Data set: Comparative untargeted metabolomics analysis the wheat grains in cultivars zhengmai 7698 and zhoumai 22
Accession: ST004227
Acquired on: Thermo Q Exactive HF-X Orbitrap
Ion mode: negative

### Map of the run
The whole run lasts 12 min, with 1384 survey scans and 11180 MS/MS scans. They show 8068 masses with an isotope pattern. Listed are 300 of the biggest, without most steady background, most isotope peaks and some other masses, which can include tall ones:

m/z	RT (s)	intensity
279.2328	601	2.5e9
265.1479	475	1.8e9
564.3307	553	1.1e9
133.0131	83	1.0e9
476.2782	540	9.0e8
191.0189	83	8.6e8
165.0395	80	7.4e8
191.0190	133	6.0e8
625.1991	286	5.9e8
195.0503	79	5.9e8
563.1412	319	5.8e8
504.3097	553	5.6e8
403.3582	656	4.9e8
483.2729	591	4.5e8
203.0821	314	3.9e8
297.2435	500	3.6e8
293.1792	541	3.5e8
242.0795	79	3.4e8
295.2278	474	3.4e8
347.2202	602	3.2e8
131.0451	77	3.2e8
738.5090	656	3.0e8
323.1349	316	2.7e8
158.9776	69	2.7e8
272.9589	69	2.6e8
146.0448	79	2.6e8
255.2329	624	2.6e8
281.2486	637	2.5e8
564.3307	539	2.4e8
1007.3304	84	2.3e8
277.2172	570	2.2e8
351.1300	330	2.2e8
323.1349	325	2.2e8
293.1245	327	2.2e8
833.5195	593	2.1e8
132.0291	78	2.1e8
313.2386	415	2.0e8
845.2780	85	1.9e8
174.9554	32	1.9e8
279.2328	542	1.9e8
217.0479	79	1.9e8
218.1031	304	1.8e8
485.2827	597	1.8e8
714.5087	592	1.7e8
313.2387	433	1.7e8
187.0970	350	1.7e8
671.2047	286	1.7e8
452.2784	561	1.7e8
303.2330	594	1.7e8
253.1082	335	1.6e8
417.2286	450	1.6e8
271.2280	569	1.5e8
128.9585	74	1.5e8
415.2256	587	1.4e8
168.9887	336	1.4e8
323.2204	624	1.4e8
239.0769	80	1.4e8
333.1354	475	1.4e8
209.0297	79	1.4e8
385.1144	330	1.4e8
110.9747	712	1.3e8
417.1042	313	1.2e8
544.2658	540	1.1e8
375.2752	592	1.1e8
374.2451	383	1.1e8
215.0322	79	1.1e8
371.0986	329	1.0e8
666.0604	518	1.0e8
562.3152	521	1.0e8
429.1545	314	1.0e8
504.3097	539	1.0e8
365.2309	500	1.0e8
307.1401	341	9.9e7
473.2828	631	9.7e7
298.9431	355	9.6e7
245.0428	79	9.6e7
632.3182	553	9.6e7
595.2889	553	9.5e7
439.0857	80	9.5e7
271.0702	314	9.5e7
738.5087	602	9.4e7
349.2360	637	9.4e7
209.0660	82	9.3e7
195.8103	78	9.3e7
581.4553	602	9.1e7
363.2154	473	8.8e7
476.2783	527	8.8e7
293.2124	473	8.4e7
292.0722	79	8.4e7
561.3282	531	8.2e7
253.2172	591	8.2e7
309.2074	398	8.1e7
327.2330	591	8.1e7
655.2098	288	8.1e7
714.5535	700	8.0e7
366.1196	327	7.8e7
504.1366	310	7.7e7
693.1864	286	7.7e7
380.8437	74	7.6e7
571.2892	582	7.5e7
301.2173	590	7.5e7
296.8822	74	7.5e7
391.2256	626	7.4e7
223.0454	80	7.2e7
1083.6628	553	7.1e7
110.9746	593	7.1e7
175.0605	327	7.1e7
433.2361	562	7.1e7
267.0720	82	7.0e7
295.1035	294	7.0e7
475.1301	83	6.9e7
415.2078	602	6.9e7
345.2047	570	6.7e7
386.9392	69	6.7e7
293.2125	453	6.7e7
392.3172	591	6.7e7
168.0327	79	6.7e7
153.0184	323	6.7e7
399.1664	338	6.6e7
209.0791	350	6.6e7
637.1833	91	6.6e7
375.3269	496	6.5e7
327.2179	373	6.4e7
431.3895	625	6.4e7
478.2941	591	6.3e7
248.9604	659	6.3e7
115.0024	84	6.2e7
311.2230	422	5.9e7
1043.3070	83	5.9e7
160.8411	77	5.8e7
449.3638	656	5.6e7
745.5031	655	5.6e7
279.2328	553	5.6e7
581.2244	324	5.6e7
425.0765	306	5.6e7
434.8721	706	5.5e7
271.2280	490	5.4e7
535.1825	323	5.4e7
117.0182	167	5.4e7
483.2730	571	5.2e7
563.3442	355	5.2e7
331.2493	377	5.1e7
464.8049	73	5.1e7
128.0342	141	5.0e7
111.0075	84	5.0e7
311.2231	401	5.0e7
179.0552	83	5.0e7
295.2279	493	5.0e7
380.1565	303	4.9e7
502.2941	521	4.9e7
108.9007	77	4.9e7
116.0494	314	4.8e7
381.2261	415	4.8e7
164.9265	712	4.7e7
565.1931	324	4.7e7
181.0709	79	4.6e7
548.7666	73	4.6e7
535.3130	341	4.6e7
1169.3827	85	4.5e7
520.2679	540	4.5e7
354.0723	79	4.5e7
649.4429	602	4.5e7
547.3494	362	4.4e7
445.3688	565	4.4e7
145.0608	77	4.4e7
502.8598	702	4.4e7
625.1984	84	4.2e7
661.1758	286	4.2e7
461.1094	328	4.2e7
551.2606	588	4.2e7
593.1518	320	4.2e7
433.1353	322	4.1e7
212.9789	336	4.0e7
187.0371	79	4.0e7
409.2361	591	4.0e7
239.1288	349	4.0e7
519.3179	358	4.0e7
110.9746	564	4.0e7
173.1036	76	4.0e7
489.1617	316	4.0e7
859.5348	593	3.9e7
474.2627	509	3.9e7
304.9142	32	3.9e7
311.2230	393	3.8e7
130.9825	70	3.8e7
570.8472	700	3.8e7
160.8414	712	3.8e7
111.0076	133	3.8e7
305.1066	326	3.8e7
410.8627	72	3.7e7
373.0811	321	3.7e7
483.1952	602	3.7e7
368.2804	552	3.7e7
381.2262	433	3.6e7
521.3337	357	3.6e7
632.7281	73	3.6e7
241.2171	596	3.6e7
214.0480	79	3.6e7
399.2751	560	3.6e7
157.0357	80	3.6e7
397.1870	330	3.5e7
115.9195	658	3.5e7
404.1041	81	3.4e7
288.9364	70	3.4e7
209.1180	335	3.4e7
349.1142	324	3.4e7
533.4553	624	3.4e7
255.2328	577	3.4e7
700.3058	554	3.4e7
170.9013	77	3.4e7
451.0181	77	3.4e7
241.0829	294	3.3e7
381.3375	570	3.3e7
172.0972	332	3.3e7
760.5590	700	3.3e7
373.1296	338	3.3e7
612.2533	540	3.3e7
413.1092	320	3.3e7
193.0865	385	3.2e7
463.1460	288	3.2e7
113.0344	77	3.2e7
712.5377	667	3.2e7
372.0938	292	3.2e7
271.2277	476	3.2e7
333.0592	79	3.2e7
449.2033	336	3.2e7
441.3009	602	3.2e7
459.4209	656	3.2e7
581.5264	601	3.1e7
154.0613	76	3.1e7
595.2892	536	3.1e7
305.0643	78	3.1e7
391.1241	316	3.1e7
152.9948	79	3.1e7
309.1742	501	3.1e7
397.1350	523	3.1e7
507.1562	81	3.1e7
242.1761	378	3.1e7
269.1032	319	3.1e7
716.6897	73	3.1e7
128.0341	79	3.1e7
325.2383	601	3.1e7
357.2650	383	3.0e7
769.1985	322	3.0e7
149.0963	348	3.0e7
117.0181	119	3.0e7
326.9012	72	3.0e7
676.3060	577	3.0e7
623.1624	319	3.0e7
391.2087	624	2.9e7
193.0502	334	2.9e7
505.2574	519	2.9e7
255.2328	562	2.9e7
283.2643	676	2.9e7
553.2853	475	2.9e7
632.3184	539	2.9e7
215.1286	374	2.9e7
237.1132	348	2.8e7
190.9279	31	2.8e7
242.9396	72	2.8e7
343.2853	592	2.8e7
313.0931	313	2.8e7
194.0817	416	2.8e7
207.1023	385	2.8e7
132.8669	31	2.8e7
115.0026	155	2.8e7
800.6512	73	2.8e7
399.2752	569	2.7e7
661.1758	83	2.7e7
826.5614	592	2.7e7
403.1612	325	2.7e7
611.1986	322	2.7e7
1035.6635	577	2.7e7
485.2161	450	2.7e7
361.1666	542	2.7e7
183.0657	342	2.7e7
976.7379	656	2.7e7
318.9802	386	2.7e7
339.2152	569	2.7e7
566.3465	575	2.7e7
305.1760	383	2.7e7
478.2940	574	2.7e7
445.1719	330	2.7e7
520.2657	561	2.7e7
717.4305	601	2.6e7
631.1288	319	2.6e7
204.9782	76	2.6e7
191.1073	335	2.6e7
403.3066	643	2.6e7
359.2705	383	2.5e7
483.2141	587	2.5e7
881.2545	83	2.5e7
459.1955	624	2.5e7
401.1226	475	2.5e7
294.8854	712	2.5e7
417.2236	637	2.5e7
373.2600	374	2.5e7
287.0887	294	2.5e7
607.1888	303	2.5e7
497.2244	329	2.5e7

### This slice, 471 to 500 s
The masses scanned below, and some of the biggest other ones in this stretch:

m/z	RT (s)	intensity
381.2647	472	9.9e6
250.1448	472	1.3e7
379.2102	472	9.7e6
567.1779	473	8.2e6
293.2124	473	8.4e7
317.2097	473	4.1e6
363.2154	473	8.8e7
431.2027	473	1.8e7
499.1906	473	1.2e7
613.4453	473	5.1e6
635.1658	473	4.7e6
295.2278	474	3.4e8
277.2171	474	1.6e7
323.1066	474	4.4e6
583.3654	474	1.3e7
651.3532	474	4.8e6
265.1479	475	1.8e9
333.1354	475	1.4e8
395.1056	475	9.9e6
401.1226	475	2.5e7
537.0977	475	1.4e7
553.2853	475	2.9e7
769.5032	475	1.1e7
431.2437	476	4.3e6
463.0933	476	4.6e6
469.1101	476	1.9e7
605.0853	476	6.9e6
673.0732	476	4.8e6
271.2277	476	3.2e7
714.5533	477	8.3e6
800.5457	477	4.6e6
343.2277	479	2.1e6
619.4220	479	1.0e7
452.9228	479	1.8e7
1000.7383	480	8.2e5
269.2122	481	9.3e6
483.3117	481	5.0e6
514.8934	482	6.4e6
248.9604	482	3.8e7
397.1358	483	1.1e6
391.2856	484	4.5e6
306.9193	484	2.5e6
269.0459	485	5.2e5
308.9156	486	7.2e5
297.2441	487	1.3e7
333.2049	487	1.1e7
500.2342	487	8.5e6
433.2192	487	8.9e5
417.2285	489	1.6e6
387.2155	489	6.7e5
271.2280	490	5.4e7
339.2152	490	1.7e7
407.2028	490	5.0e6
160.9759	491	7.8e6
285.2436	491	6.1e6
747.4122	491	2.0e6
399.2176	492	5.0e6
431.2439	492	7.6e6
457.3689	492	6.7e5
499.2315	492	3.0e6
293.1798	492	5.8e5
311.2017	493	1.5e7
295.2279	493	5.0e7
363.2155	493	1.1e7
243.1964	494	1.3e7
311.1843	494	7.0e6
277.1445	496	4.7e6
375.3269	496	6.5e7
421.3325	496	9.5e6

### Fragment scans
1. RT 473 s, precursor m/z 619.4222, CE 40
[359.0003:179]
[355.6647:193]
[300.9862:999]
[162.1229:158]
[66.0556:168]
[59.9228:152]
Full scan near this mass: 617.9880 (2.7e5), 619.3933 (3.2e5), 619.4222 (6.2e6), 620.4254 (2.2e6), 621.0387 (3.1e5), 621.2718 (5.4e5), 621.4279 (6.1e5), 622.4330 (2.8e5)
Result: Best ion formula, uncertain: C36H59O8-. This scan alone may not settle the call. Much of the strong signal is not assigned to this ion.

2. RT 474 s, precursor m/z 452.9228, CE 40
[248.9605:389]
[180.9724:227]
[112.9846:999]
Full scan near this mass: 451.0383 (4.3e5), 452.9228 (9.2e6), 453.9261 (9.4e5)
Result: Likely inorganic or metal-containing ion.

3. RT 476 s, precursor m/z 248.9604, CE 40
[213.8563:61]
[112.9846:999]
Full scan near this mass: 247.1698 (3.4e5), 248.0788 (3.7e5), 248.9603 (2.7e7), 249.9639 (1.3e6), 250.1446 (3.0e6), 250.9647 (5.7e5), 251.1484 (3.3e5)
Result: Reads as salt cluster ion (C4O4F6Na-).

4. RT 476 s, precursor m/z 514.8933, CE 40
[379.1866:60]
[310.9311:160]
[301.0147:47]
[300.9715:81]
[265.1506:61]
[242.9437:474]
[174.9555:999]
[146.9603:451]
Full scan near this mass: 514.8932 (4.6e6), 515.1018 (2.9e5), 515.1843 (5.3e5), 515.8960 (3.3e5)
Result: Likely inorganic or metal-containing ion. This scan alone may not settle the call.

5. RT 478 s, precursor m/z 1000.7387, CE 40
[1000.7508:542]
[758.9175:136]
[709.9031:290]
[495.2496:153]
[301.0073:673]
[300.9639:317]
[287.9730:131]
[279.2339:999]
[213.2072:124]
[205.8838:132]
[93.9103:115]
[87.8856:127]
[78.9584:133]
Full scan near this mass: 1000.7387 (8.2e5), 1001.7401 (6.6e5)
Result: Best ion formula, uncertain: C59H103NO9P-.

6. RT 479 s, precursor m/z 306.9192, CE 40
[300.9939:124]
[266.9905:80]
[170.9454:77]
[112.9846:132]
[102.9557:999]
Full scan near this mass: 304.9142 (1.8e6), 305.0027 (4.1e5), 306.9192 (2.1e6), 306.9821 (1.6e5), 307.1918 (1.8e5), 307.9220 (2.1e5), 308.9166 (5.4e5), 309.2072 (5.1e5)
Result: Likely inorganic or metal-containing ion.

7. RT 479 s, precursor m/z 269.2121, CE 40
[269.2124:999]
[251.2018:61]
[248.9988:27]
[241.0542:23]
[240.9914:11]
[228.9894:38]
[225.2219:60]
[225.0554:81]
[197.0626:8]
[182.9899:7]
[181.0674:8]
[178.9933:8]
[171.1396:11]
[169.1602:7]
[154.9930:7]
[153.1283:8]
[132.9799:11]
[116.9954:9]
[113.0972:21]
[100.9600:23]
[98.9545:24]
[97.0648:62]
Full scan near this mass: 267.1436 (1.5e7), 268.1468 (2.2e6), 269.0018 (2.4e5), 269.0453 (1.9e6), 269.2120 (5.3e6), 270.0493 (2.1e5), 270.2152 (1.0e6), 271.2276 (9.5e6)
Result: Losses from the precursor: CO2 to 225.2219.

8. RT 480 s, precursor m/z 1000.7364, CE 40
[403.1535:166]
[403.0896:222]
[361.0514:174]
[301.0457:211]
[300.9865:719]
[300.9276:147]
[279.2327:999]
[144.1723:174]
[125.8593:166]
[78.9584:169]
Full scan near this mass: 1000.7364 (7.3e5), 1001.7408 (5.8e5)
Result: Best ion formula, uncertain: C59H103NO9P-.

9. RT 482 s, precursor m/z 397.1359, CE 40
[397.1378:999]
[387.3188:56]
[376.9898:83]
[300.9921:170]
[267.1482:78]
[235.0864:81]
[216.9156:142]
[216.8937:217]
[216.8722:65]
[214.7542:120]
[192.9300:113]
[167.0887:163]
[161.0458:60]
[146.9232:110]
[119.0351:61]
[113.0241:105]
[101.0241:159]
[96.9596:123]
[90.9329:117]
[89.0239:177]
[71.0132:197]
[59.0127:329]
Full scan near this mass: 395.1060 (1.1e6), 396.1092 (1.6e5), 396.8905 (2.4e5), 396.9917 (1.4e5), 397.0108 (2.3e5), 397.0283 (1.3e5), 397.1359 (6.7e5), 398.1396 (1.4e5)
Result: No confident match or formula. The spectrum may be mixed.

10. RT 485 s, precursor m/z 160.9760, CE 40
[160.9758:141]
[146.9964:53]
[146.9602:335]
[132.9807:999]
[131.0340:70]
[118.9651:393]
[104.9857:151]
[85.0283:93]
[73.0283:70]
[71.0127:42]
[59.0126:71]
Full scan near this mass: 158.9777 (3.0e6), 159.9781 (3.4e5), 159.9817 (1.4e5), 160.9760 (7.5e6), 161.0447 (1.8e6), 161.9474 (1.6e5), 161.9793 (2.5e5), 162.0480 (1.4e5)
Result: Losses from the precursor: CO to 132.9807, C2H2O to 118.9651.

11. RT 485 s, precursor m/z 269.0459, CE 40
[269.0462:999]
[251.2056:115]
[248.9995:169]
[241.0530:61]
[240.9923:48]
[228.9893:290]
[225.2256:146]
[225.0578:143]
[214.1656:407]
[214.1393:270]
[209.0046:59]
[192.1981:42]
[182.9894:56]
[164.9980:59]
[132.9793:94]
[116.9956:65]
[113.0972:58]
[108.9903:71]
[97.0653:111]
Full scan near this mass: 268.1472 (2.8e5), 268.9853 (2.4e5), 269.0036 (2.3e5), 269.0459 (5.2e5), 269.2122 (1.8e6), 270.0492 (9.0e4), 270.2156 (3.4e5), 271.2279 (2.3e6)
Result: Best ion formula, uncertain: C15H9O5-. This scan alone may not settle the call. The spectrum may be mixed.

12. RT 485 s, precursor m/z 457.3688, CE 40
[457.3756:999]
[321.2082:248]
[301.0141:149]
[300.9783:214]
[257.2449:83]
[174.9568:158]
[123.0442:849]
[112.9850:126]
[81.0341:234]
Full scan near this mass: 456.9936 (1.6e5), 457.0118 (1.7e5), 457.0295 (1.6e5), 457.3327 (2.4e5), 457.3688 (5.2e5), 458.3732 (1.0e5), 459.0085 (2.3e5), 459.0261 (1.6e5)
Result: Candidate ion formulas, none certain: C30H49O3-, score 0.37. The spectrum may be mixed.

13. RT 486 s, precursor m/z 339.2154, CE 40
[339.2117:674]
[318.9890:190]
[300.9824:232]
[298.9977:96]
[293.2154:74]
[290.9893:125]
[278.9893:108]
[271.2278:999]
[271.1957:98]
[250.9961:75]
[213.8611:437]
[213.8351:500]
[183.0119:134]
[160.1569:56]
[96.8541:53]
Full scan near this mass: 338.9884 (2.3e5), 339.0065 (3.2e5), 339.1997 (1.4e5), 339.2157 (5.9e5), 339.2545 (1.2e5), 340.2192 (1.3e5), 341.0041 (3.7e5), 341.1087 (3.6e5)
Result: The ion is C17H32NaO5-. This ion alone may not settle the call. The spectrum may be mixed.

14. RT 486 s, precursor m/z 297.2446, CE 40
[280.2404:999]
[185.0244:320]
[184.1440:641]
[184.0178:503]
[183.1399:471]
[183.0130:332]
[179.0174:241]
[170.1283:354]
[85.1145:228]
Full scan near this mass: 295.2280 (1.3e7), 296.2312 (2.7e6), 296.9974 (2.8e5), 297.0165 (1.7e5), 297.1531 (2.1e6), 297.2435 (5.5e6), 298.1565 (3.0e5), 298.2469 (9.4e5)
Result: Best ion formula, uncertain: C18H33O3-. Much of the strong signal is not assigned to this ion.

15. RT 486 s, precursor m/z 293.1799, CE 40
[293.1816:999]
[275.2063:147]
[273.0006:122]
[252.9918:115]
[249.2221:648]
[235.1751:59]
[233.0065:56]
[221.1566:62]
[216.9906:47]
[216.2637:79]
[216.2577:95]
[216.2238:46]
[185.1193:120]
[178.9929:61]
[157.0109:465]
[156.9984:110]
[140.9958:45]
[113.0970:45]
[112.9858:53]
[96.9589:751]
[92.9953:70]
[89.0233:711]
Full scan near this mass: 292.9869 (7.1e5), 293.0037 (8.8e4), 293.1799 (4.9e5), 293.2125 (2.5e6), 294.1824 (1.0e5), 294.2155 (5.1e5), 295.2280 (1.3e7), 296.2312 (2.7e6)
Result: The ion is C14H29O4S-. This scan alone may not settle the call. The spectrum may be mixed.

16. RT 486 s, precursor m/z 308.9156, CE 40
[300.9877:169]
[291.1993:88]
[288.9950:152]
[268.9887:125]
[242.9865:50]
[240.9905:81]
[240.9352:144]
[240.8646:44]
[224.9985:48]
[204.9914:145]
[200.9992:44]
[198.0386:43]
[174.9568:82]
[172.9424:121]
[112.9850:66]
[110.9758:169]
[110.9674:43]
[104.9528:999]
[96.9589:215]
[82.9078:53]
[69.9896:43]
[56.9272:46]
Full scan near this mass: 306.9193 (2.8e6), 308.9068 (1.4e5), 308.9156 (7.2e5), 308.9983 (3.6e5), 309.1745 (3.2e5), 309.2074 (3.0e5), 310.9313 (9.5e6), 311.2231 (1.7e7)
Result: Likely inorganic or metal-containing ion. The spectrum may be mixed.

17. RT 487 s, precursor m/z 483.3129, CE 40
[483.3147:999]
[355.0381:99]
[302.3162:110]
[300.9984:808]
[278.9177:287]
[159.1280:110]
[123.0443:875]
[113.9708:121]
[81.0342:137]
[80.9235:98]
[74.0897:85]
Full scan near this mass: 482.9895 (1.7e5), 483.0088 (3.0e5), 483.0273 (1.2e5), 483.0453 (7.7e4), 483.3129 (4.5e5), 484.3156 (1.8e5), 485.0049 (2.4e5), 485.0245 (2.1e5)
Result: No confident match or formula. The spectrum may be mixed.

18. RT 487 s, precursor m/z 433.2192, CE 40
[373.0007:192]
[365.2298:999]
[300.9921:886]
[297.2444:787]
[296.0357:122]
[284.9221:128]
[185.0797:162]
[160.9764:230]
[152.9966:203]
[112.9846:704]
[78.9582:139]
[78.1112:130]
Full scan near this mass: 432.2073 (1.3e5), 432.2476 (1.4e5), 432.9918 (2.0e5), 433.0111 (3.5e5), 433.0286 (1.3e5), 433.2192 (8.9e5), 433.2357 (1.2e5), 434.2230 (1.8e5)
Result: Best ion formula, uncertain: C22H32F3O5-. This ion alone may not settle the call. The spectrum may be mixed.

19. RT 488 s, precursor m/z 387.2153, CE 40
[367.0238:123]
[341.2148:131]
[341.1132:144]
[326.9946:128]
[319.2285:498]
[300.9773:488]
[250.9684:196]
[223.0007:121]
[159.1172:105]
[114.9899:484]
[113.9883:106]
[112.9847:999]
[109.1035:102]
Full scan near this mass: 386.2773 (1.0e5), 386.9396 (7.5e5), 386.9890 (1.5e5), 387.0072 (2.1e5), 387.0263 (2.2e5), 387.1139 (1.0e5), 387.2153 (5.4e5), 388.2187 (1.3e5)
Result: Best ion formula, uncertain: C21H32NaO5-. This ion alone may not settle the call. The spectrum may be mixed.

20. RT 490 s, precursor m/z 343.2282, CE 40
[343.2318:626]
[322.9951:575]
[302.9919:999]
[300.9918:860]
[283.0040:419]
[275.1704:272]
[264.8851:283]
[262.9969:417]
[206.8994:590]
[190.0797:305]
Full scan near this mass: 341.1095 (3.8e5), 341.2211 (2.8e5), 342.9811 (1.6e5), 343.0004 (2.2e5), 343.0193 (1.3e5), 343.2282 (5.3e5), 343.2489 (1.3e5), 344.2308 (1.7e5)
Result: Best ion formula, uncertain: C22H31O3-. Much of the strong signal is not assigned to this ion. The spectrum may be mixed.

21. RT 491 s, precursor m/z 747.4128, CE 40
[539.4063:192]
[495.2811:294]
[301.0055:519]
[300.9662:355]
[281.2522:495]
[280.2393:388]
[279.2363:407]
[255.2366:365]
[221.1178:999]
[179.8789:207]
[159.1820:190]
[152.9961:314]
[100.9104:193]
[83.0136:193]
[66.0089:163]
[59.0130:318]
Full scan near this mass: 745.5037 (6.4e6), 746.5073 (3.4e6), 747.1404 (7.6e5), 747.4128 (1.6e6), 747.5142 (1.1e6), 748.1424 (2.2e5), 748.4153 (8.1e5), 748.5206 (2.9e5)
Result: No annotation. The spectrum may be mixed.

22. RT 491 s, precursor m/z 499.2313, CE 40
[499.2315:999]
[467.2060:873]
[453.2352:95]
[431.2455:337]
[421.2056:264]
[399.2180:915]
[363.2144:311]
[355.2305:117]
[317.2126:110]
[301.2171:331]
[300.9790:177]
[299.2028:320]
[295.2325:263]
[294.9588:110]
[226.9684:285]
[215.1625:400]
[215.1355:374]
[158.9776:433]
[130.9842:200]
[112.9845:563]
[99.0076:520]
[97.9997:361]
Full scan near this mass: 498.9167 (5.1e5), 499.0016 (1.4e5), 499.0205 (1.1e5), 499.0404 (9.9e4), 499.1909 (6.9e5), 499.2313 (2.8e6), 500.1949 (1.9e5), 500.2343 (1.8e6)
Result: No confident match or formula.

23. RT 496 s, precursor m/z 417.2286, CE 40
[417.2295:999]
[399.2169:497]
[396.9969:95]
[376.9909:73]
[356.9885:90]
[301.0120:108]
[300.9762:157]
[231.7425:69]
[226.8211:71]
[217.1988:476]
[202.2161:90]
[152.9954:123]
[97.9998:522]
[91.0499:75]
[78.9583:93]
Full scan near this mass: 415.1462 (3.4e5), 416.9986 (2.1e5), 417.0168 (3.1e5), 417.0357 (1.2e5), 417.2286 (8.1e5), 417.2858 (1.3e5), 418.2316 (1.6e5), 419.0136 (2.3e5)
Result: No confident match or formula.

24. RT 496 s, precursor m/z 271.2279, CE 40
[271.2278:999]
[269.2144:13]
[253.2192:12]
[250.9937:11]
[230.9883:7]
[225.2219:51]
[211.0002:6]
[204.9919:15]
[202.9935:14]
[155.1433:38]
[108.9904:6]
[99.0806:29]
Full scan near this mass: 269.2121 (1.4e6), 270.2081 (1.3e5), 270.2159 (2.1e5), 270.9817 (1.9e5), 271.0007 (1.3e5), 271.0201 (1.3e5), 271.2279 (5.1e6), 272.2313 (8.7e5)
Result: Losses from the precursor: CH2O2 to 225.2219.

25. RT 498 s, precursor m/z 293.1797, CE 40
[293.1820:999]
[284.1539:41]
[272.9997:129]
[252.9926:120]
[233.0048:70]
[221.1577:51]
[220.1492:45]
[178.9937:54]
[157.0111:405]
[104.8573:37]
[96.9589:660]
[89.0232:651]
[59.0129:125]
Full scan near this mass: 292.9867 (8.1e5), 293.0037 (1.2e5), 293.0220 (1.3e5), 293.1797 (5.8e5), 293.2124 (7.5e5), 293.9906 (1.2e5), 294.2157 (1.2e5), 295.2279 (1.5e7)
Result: Candidate ion formulas, none certain: C14H29O4S-, score 0.44. The spectrum may be mixed.

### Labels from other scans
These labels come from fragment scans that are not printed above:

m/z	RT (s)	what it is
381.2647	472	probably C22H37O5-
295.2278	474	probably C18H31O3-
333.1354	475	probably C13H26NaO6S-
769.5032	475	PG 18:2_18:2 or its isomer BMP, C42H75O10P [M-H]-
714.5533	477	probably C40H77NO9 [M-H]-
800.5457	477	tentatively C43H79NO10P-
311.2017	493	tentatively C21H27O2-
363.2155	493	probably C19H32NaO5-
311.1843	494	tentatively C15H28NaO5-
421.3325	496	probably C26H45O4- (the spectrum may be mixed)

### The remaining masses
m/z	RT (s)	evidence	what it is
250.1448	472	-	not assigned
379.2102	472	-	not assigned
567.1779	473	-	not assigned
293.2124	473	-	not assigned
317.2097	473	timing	probably [M+Na-2H]- of the molecule that gives 295.2278 (C18H32O3)
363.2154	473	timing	probably [M-H+HCOONa]- of the molecule that gives 295.2278 (C18H32O3)
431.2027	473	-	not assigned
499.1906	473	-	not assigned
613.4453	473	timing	probably [2M+Na-2H]- of the molecule that gives 295.2278 (C18H32O3)
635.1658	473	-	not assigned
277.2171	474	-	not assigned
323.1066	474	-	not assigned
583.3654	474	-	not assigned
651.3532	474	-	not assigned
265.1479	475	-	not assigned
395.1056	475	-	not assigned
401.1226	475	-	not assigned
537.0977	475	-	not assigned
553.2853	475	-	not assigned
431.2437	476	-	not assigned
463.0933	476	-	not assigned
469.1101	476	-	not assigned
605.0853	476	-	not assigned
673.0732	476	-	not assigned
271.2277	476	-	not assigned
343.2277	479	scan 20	tentatively C22H31O3- (the spectrum may be mixed)
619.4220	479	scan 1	tentatively C36H59O8- (the spectrum may be mixed)
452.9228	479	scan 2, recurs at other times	probably an inorganic or metal-containing ion (perhaps background, or a peak's tail)
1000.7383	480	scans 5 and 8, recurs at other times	tentatively C59H103NO9P- (perhaps background, or a peak's tail)
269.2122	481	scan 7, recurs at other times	not assigned (perhaps background, or a peak's tail)
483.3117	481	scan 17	not assigned
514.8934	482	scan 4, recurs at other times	probably an inorganic or metal-containing ion (perhaps background, or a peak's tail)
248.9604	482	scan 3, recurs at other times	probably a salt cluster ion (perhaps background, or a peak's tail)
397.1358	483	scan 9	not assigned
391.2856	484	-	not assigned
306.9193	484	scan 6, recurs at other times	probably an inorganic or metal-containing ion (perhaps background, or a peak's tail)
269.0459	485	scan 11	tentatively C15H9O5- (the spectrum may be mixed)
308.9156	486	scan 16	probably an inorganic or metal-containing ion
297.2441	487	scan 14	tentatively C18H33O3- (the spectrum may be mixed)
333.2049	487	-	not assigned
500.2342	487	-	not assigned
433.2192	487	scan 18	tentatively C22H32F3O5- (the spectrum may be mixed)
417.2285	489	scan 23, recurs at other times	not assigned (perhaps background, or a peak's tail)
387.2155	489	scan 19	tentatively C21H32NaO5- (the spectrum may be mixed)
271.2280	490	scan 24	not assigned
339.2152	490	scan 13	probably C17H32NaO5- (the spectrum may be mixed)
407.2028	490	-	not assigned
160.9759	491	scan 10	not assigned
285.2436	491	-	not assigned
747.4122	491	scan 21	not assigned
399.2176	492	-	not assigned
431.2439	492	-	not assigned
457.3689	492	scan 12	not assigned
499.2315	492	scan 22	not assigned
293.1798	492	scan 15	probably C14H29O4S- (the spectrum may be mixed)
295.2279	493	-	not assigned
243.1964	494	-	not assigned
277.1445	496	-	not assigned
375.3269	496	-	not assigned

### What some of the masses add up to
- At 474 s, 4 masses probably come from one molecule, C18H32O3: 295.2278 [M-H]-, 317.2097 [M+Na-2H]-, 363.2154 [M-H+HCOONa]- and 613.4453 [2M+Na-2H]-.